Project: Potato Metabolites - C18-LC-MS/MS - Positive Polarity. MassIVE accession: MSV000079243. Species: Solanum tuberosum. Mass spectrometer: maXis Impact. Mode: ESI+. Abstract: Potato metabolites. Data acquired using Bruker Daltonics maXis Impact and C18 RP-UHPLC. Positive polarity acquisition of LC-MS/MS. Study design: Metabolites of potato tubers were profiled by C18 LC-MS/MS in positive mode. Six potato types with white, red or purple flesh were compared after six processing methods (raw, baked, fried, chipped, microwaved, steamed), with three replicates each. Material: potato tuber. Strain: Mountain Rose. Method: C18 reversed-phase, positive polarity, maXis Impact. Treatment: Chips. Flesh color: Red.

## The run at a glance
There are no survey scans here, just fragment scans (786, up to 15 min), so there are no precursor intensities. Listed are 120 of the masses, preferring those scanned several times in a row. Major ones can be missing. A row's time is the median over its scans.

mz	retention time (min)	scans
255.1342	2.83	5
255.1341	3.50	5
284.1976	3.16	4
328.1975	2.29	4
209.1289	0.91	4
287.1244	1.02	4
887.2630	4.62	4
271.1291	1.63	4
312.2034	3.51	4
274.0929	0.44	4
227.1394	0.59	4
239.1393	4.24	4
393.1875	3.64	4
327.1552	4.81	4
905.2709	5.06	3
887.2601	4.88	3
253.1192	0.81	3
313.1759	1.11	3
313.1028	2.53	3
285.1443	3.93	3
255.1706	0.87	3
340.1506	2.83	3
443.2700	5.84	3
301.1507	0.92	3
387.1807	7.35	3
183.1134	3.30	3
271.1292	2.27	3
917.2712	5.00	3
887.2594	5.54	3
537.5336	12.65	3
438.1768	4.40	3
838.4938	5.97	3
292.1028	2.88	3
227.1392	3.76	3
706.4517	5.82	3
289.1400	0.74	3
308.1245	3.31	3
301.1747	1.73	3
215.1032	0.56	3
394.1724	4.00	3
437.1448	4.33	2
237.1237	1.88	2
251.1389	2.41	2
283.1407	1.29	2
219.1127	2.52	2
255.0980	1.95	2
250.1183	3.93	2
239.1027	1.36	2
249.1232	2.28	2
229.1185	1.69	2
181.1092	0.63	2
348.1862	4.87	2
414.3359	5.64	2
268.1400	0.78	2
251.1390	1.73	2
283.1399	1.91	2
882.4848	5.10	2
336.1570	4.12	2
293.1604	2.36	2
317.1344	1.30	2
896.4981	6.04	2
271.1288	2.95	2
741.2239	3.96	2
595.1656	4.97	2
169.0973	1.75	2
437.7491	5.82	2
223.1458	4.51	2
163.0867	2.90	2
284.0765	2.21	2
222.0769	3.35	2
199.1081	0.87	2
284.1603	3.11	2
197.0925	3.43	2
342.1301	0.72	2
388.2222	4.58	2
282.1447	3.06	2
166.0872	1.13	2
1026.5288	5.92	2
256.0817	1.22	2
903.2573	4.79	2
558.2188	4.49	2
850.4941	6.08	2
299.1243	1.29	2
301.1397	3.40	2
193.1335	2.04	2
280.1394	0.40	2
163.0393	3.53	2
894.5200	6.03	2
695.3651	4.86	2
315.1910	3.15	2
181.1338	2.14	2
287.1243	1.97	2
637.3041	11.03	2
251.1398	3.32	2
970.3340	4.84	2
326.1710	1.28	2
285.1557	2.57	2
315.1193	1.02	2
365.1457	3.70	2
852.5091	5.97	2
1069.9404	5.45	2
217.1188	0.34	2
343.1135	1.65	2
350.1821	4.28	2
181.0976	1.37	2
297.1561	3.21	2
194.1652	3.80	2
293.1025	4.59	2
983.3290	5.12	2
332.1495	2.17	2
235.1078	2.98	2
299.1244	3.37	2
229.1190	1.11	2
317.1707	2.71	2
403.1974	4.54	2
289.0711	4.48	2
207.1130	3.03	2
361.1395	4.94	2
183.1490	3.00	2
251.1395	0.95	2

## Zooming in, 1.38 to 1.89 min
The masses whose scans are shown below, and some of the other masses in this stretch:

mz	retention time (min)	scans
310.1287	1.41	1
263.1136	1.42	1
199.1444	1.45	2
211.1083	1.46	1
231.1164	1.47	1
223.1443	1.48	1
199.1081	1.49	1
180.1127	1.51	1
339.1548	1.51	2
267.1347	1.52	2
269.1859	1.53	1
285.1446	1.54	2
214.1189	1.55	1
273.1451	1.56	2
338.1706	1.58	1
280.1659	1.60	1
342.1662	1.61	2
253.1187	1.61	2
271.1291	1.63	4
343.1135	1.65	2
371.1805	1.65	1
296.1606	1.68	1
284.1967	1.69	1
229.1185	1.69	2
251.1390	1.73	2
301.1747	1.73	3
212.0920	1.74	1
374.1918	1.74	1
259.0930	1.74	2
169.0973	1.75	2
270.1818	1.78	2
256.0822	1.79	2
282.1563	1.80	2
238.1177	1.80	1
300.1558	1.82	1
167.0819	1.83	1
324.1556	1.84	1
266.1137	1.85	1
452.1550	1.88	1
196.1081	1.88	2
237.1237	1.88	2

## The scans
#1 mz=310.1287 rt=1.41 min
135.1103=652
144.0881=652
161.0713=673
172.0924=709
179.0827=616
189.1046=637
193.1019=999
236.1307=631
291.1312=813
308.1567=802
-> Tentative composition C15H20NO6+. A better scan would help confirm this. Much of the strong signal is not assigned to this ion.

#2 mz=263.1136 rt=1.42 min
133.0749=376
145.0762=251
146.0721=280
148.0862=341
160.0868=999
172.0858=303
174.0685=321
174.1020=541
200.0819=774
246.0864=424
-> Tentative composition C12H15N4O3+.
Peaks: 133.0749: C8H9N2+; 145.0762: C9H9N2+; 146.0721: C8H8N3+; 148.0862: C8H10N3+; 160.0868: C9H10N3+; 172.0858: C10H10N3+; 174.1020: C10H12N3+; 200.0819: C11H10N3O+; 246.0864: C12H12N3O3+

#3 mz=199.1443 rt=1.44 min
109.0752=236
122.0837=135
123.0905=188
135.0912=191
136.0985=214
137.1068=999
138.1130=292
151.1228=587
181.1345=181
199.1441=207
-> Ion formula C10H19N2O2+; adduct and structure open.
Peaks: 109.0752: C6H9N2+; 122.0837: C7H10N2+•; 123.0905: C7H11N2+; 136.0985: C8H12N2+•; 137.1068: C8H13N2+; 151.1228: C9H15N2+; 181.1345: C10H17N2O+; 199.1441: precursor

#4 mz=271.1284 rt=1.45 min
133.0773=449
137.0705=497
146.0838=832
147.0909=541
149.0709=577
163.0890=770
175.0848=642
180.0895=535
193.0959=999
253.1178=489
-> Tentative composition C12H19N2O5+.
Peaks: 137.0705: C7H9N2O+; 146.0838: C9H10N2+•; 149.0709: C8H9N2O+; 180.0895: C9H12N2O2+•; 193.0959: C10H13N2O2+; 253.1178: C12H17N2O4+
Chance of each structure for C12H18N2O5 [M+H]+: 6-(phenylhydrazinylidene)hexane-1,2,3,4,5-pentol, OCC(O)C(O)C(O)C(O)C=NNc1ccccc1 (0.29); not listed (0.71)

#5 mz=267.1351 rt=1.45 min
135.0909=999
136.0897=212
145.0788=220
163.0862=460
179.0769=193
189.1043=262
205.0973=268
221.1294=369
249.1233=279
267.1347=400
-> Tentative composition C13H19N2O4+. This ion alone may not settle the call.
Peaks: 163.0862: C9H11N2O+; 205.0973: C11H13N2O2+; 221.1294: C12H17N2O2+; 249.1233: C13H17N2O3+; 267.1347: precursor

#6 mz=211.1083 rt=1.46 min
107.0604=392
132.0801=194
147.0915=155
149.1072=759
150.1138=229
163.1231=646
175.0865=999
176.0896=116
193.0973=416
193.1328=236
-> C10H15N2O3+; most likely C10H14N2O3 as [M+H]+. No structure assigned.
Peaks: 107.0604: C6H7N2+; 132.0801: C9H10N+; 149.1072: C9H13N2+; 150.1138: C9H14N2+•; 175.0865: C10H11N2O+; 193.0973: C10H13N2O2+

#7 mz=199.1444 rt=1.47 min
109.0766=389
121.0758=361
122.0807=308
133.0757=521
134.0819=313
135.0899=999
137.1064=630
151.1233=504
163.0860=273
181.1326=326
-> Tentative composition C10H19N2O2+.
Peaks: 109.0766: C6H9N2+; 121.0758: C7H9N2+; 133.0757: C8H9N2+; 137.1064: C8H13N2+; 151.1233: C9H15N2+; 181.1326: C10H17N2O+

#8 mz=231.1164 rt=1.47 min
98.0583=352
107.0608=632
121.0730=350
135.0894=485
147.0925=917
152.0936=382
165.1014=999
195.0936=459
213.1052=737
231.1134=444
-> Tentative formulas, best first: C10H19N2O2S+ 0.48. Mass differences fit H2O to 213.1052.

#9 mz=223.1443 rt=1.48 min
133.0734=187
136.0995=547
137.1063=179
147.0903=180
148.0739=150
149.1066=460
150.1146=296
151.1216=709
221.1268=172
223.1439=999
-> Tentative composition C12H19N2O2+.

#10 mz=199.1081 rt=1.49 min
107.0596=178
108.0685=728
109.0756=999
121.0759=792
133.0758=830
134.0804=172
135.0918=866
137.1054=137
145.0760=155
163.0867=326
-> Ion formula C9H15N2O3+; adduct and structure open.
Peaks: 107.0596: C6H7N2+; 108.0685: C6H8N2+•; 109.0756: C6H9N2+; 121.0759: C7H9N2+; 133.0758: C8H9N2+; 145.0760: C9H9N2+; 163.0867: C9H11N2O+

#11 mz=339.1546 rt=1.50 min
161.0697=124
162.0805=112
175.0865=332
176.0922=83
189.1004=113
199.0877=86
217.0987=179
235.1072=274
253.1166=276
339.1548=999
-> C16H23N2O6+; most likely C16H22N2O6 as [M+H]+. No structure assigned.
Peaks: 161.0697: C9H9N2O+; 175.0865: C10H11N2O+; 235.1072: C12H15N2O3+; 253.1166: C12H17N2O4+; 339.1548: precursor

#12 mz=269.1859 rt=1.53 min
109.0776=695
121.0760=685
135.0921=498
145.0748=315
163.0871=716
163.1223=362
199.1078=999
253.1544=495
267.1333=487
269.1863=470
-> Not annotated.

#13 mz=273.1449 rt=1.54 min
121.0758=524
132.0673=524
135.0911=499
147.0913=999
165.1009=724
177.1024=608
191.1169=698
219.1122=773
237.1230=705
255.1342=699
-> C12H21N2O5+; most likely C12H20N2O5 as [M+H]+. No structure assigned.
Peaks: 121.0758: C7H9N2+; 132.0673: C8H8N2+•; 165.1009: C9H13N2O+; 177.1024: C10H13N2O+; 191.1169: C11H15N2O+; 219.1122: C12H15N2O2+; 237.1230: C12H17N2O3+; 255.1342: C12H19N2O4+
Chance of each structure for C12H20N2O5 [M+H]+: 4-[5-(3,4-dihydroxybutyl)pyrazin-2-yl]butane-1,2,3-triol, OCC(O)CCc1cnc(CC(O)C(O)CO)cn1 (0.18); not listed (0.82)

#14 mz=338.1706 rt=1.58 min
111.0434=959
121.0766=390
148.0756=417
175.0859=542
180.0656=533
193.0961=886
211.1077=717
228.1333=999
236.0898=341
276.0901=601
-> Tentative formulas, best first: C16H24N3O5+ 0.70. The first would be C16H23N3O5 as [M+H]+. Assuming C16H24N3O5+: assigned product ions: 236.0898 C12H14NO4+, 228.1333 C10H18N3O3+, 211.1077 C10H15N2O3+, 193.0961 C10H13N2O2+, 180.0656 C9H10NO3+, 175.0859 C10H11N2O+, 148.0756 C9H10NO+, 121.0766 C7H9N2+, 111.0434 C6H7O2+.

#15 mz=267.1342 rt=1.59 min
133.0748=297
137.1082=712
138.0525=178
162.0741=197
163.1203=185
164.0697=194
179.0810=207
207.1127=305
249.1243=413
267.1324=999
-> Tentative composition C13H19N2O4+. This ion alone may not settle the call.
Peaks: 133.0748: C8H9N2+; 137.1082: C8H13N2+; 164.0697: C9H10NO2+; 179.0810: C9H11N2O2+; 207.1127: C11H15N2O2+; 249.1243: C13H17N2O3+; 267.1324: precursor

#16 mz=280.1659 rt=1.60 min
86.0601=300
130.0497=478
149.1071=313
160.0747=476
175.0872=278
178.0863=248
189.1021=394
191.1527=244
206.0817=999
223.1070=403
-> Tentative formulas, best first: C14H22N3O3+ 0.43. Mass differences fit C3H9NO2 to 189.1021. Fragments with one fitting formula: 149.1071 C9H13N2+, 130.0497 C5H8NO3+, 86.0601 C4H8NO+.

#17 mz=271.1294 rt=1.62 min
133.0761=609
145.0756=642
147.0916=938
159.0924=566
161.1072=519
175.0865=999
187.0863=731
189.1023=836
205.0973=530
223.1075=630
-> C12H19N2O5+; most likely C12H18N2O5 as [M+H]+. No structure assigned.
Peaks: 133.0761: C8H9N2+; 145.0756: C9H9N2+; 159.0924: C10H11N2+; 161.1072: C10H13N2+; 175.0865: C10H11N2O+; 187.0863: C11H11N2O+; 189.1023: C11H13N2O+; 205.0973: C11H13N2O2+; 223.1075: C11H15N2O3+
Chance of each structure: OCC(O)C=Cc1cnc(CC(O)C(O)CO)cn1 as [M+H]+ (0.43); 4-[6-(2,3,4-trihydroxybutyl)pyrazin-2-yl]butane-1,2,3-triol, OCC(O)C(O)Cc1cncc(CC(O)C(O)CO)n1 as [M+H-H2O]+ (0.06); not listed (0.51)

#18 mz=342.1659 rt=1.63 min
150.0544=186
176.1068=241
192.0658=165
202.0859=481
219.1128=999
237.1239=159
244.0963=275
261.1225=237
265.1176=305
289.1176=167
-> Tentative composition C15H24N3O6+.
Peaks: 150.0544: C8H8NO2+; 176.1068: C11H14NO+; 192.0658: C10H10NO3+; 202.0859: C12H12NO2+; 219.1128: C12H15N2O2+; 237.1239: C12H17N2O3+; 244.0963: C14H14NO3+; 261.1225: C14H17N2O3+; 265.1176: C13H17N2O4+; 289.1176: C15H17N2O4+

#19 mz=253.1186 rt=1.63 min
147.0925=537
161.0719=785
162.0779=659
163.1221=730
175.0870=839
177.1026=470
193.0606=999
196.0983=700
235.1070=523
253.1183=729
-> Elutes with scan 17, and the two masses fit one molecule, C12H18N2O5, as [M+H]+ there and [M+H-H2O]+ here. That would make the ion C12H17N2O4+.
Peaks: 161.0719: C9H9N2O+; 162.0779: C9H10N2O+•; 163.1221: C10H15N2+; 175.0870: C10H11N2O+; 177.1026: C10H13N2O+; 193.0606: C9H9N2O3+; 235.1070: C12H15N2O3+; 253.1183: precursor

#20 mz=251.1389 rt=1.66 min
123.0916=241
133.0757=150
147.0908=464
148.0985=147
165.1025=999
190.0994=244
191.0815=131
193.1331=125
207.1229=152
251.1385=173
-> C13H19N2O3+; most likely C13H18N2O3 as [M+H]+. No structure assigned.
Peaks: 123.0916: C7H11N2+; 133.0757: C8H9N2+; 148.0985: C9H12N2+•; 165.1025: C9H13N2O+; 190.0994: C12H14O2+•; 191.0815: C10H11N2O2+; 193.1331: C11H17N2O+; 251.1385: precursor

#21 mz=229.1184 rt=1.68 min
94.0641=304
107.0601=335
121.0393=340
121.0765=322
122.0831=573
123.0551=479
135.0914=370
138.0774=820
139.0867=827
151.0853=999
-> C10H17N2O4+; most likely C10H16N2O4 as [M+H]+. No structure assigned.
Peaks: 94.0641: C6H8N+; 107.0601: C6H7N2+; 121.0393: C6H5N2O+; 121.0765: C7H9N2+; 122.0831: C7H10N2+•; 123.0551: C6H7N2O+; 138.0774: C7H10N2O+•; 139.0867: C7H11N2O+; 151.0853: C8H11N2O+
Chance of each structure for C10H16N2O4 [M+H]+: 1-(5-ethylpyrazin-2-yl)butane-1,2,3,4-tetrol, CCc1cnc(C(O)C(O)C(O)CO)cn1 (0.18); 1-(6-ethylpyrazin-2-yl)butane-1,2,3,4-tetrol, CCc1cncc(C(O)C(O)C(O)CO)n1 (0.14); 1-(5,6-dimethylpyrazin-2-yl)butane-1,2,3,4-tetrol, Cc1ncc(C(O)C(O)C(O)CO)nc1C (0.04); not listed (0.64)

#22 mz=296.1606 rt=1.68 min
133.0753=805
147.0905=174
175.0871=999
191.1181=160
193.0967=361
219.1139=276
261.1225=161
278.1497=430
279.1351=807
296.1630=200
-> C14H22N3O4+; most likely C14H21N3O4 as [M+H]+. No structure assigned.
Peaks: 133.0753: C8H9N2+; 175.0871: C10H11N2O+; 191.1181: C11H15N2O+; 193.0967: C10H13N2O2+; 219.1139: C12H15N2O2+; 261.1225: C14H17N2O3+; 278.1497: C14H20N3O3+; 279.1351: C14H19N2O4+; 296.1630: precursor

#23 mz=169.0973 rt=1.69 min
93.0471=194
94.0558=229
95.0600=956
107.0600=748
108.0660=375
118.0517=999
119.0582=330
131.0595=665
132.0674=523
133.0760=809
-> C8H13N2O2+; most likely C8H12N2O2 as [M+H]+. No structure assigned.
Peaks: 95.0600: C5H7N2+; 107.0600: C6H7N2+; 118.0517: C7H6N2+•; 132.0674: C8H8N2+•; 133.0760: C8H9N2+

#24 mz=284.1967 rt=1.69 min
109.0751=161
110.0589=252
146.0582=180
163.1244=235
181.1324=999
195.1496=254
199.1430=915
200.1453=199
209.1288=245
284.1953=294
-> C14H26N3O3+; most likely C14H25N3O3 as [M+H]+. No structure assigned. A better scan would help confirm this.
Peaks: 109.0751: C6H9N2+; 110.0589: C6H8NO+; 181.1324: C10H17N2O+; 195.1496: C11H19N2O+; 199.1430: C10H19N2O2+; 209.1288: C11H17N2O2+; 284.1953: precursor

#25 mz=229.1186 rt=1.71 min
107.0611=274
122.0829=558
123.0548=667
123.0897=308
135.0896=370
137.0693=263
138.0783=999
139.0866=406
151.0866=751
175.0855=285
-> C10H17N2O4+; most likely C10H16N2O4 as [M+H]+. No structure assigned. Class: Diazines.
Peaks: 107.0611: C6H7N2+; 122.0829: C7H10N2+•; 123.0548: C6H7N2O+; 138.0783: C7H10N2O+•; 139.0866: C7H11N2O+; 151.0866: C8H11N2O+; 175.0855: C10H11N2O+
Chance of each structure for C10H16N2O4 [M+H]+: 1-(5-ethylpyrazin-2-yl)butane-1,2,3,4-tetrol, CCc1cnc(C(O)C(O)C(O)CO)cn1 (0.18); 1-(6-ethylpyrazin-2-yl)butane-1,2,3,4-tetrol, CCc1cncc(C(O)C(O)C(O)CO)n1 (0.14); 1-(5,6-dimethylpyrazin-2-yl)butane-1,2,3,4-tetrol, Cc1ncc(C(O)C(O)C(O)CO)nc1C (0.04); not listed (0.64)

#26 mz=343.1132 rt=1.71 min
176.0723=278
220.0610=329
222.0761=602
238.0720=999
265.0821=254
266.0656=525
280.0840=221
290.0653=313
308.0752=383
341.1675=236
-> Ion formula C14H19N2O8+; adduct and structure open.
Peaks: 220.0610: C11H10NO4+; 222.0761: C11H12NO4+; 238.0720: C11H12NO5+; 265.0821: C12H13N2O5+; 266.0656: C12H12NO6+; 290.0653: C14H12NO6+; 308.0752: C14H14NO7+

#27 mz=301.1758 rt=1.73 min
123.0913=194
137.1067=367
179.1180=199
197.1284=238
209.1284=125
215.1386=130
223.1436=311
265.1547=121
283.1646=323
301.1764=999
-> C14H25N2O5+ fits the precursor's mass; [M+H]+ of C14H24N2O5. Structure not assigned.
Peaks: 123.0913: C7H11N2+; 137.1067: C8H13N2+; 179.1180: C10H15N2O+; 197.1284: C10H17N2O2+; 209.1284: C11H17N2O2+; 215.1386: C10H19N2O3+; 223.1436: C12H19N2O2+; 265.1547: C14H21N2O3+; 283.1646: C14H23N2O4+; 301.1764: precursor

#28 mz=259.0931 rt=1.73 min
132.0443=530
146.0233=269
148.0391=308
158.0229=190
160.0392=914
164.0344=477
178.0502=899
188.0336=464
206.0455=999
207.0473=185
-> Ion formula C10H15N2O6+; adduct and structure open.
Peaks: 132.0443: C8H6NO+; 148.0391: C8H6NO2+; 160.0392: C9H6NO2+; 164.0344: C8H6NO3+; 178.0502: C9H8NO3+; 188.0336: C10H6NO3+; 206.0455: C10H8NO4+

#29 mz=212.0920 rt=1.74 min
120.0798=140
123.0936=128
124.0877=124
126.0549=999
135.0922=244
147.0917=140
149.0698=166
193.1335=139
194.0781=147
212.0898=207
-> Tentative composition C10H14NO4+.

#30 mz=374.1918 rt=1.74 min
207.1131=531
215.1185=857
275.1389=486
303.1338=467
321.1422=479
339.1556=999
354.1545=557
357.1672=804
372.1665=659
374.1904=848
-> Tentative composition C16H28N3O7+.
Peaks: 207.1131: C11H15N2O2+; 215.1185: C13H15N2O+; 275.1389: C15H19N2O3+; 303.1338: C16H19N2O4+; 321.1422: C16H21N2O5+; 339.1556: C16H23N2O6+; 357.1672: C16H25N2O7+; 374.1904: precursor

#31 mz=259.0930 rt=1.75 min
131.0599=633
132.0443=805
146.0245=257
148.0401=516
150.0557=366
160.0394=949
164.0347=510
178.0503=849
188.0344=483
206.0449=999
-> Ion formula C10H15N2O6+; adduct and structure open.
Peaks: 131.0599: C8H7N2+; 132.0443: C8H6NO+; 148.0401: C8H6NO2+; 150.0557: C8H8NO2+; 160.0394: C9H6NO2+; 164.0347: C8H6NO3+; 178.0503: C9H8NO3+; 188.0344: C10H6NO3+; 206.0449: C10H8NO4+

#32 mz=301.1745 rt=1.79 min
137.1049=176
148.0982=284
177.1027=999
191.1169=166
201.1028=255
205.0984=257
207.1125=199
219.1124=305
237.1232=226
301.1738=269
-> Tentative formulas, best first: C14H25N2O5+ 0.08.

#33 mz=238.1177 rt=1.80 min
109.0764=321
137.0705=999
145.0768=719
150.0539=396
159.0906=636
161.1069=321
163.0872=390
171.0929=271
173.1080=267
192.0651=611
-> Tentative formulas, best first: C11H16N3O3+ 0.73. The first would be C11H15N3O3 as [M+H]+. Assuming C11H16N3O3+: assigned product ions: 192.0651 C10H10NO3+, 163.0872 C9H11N2O+, 161.1069 C10H13N2+, 159.0906 C10H11N2+, 150.0539 C8H8NO2+, 145.0768 C9H9N2+, 137.0705 C7H9N2O+, 109.0764 C6H9N2+.

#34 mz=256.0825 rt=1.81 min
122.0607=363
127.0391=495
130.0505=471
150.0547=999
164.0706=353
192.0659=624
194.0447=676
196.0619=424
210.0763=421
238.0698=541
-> C11H14NO6+; most likely C11H13NO6 as [M+H]+. No structure assigned.
Peaks: 122.0607: C7H8NO+; 127.0391: C6H7O3+; 130.0505: C5H8NO3+; 150.0547: C8H8NO2+; 164.0706: C9H10NO2+; 192.0659: C10H10NO3+; 194.0447: C9H8NO4+; 210.0763: C10H12NO4+; 238.0698: C11H12NO5+

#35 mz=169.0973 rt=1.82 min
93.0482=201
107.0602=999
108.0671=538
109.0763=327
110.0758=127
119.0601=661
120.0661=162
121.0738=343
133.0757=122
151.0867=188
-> C8H13N2O2+; most likely C8H12N2O2 as [M+H]+. No structure assigned.
Peaks: 107.0602: C6H7N2+; 108.0671: C6H8N2+•; 109.0763: C6H9N2+; 119.0601: C7H7N2+; 133.0757: C8H9N2+; 151.0867: C8H11N2O+
Chance of each structure for C8H12N2O2 [M+H]+: 2-[3-(2-hydroxyethyl)pyrazin-2-yl]ethanol, OCCc1nccnc1CCO (0.32); not listed (0.68)

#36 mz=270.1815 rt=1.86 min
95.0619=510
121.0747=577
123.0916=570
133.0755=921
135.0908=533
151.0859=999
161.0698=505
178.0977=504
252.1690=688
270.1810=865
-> Tentative composition C13H24N3O3+.
Peaks: 121.0747: C7H9N2+; 123.0916: C7H11N2+; 133.0755: C8H9N2+; 151.0859: C8H11N2O+; 178.0977: C11H14O2+•; 252.1690: C13H22N3O2+; 270.1810: precursor

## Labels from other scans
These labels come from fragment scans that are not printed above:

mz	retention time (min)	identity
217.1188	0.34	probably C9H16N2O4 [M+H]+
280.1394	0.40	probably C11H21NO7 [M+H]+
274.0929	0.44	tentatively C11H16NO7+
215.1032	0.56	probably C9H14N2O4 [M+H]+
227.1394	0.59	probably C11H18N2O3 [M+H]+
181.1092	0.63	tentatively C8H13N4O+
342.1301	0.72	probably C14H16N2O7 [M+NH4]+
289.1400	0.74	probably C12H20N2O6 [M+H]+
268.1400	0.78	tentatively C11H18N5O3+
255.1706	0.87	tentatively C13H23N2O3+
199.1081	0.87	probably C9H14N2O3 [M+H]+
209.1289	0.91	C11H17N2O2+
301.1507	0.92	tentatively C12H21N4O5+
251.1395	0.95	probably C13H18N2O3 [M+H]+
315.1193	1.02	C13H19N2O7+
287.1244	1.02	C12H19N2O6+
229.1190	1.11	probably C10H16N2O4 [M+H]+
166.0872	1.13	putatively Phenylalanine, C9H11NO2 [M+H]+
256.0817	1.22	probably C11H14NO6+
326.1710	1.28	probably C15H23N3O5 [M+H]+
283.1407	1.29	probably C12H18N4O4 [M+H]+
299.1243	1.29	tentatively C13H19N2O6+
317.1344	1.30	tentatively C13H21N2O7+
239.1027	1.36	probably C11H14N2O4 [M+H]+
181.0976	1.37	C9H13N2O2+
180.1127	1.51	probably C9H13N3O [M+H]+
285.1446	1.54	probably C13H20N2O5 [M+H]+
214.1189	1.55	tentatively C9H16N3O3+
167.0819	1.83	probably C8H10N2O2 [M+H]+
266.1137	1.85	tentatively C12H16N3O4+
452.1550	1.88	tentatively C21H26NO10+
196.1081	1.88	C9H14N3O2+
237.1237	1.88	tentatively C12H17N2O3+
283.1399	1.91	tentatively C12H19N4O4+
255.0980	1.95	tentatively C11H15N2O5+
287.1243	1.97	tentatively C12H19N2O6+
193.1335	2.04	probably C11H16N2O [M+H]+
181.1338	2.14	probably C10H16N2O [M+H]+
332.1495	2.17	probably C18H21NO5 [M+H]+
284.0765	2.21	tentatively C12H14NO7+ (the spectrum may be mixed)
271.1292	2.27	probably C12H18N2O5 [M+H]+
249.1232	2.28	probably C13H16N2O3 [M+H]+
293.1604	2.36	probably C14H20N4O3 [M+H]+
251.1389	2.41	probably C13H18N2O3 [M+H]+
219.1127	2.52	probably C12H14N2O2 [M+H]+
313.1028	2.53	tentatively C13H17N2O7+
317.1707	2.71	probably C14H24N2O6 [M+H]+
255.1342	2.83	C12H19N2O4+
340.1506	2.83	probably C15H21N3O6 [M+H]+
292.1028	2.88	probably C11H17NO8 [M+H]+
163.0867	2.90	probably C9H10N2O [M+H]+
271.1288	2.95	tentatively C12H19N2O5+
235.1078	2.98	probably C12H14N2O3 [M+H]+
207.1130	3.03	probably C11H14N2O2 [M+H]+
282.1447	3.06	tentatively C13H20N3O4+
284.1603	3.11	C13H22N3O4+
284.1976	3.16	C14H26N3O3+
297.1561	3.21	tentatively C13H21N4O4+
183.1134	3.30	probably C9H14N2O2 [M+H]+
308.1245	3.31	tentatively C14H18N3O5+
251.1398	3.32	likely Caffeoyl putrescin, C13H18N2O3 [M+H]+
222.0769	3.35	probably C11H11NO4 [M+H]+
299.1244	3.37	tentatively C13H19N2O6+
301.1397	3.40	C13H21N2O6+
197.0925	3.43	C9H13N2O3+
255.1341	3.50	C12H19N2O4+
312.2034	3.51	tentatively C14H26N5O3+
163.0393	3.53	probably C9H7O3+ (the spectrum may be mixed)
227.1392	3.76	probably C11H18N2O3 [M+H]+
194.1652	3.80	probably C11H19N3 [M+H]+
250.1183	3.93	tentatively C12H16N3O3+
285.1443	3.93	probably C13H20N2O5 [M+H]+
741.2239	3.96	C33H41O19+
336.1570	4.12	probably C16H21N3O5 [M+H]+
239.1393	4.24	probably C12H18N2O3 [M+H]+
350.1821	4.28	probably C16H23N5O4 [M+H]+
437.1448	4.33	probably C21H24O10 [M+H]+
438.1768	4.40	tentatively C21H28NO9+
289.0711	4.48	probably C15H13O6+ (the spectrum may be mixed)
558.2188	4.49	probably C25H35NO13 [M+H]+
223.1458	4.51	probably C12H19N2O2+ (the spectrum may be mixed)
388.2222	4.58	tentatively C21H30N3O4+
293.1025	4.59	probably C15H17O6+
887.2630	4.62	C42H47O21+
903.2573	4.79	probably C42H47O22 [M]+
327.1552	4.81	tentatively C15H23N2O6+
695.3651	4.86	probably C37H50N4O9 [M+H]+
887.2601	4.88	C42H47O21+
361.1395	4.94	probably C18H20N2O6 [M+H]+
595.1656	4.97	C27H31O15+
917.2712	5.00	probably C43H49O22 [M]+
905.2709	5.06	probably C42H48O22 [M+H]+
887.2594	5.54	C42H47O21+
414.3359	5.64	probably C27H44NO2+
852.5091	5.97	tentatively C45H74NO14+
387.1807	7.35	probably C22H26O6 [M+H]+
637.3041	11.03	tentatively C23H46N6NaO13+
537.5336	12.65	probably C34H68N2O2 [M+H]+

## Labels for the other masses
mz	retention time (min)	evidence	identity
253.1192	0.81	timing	probably [M+H-2H2O]+ of the molecule that gives 289.1400 (C12H20N2O6)
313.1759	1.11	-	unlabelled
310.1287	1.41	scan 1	tentatively C15H20NO6+ (the spectrum may be mixed)
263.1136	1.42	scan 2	tentatively C12H15N4O3+
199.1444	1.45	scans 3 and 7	C10H19N2O2+
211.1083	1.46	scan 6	probably C10H14N2O3 [M+H]+
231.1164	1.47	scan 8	unlabelled
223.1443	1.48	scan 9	tentatively C12H19N2O2+
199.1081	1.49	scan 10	C9H15N2O3+
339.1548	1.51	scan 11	probably C16H22N2O6 [M+H]+
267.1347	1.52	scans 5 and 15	tentatively C13H19N2O4+
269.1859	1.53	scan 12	unlabelled
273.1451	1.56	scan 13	probably C12H20N2O5 [M+H]+
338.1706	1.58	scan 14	unlabelled
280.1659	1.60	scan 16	unlabelled
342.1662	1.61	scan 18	tentatively C15H24N3O6+
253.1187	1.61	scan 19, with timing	probably [M+H-H2O]+ of the molecule that gives 271.1291 (C12H18N2O5)
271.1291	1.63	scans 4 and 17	probably C12H18N2O5 [M+H]+
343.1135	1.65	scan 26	C14H19N2O8+
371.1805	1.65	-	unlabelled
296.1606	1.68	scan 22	probably C14H21N3O4 [M+H]+
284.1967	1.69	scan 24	probably C14H25N3O3 [M+H]+
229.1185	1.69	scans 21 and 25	probably C10H16N2O4 [M+H]+
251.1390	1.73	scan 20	probably C13H18N2O3 [M+H]+
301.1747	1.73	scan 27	probably C14H24N2O5 [M+H]+
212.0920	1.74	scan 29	tentatively C10H14NO4+
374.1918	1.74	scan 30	tentatively C16H28N3O7+
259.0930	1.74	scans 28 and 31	C10H15N2O6+
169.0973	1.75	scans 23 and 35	probably C8H12N2O2 [M+H]+
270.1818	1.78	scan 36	tentatively C13H24N3O3+
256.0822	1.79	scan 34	probably C11H13NO6 [M+H]+
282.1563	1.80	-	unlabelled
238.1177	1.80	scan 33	unlabelled
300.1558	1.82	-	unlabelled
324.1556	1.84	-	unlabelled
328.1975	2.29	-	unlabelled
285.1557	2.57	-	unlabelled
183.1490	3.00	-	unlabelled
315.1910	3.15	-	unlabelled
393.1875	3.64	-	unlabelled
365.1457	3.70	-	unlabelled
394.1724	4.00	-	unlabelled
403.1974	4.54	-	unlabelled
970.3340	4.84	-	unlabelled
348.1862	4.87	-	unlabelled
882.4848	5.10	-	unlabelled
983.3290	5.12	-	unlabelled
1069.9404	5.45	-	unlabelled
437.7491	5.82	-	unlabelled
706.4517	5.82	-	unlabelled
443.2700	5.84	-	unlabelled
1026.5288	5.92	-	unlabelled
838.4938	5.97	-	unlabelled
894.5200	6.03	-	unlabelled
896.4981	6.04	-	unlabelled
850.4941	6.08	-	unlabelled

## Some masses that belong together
- At 0.74 min, 2 masses probably come from one molecule, C12H20N2O6: 289.1400 [M+H]+ and 253.1192 [M+H-2H2O]+.
- At 1.63 min, 2 masses probably come from one molecule, C12H18N2O5: 271.1291 [M+H]+ and 253.1187 [M+H-H2O]+.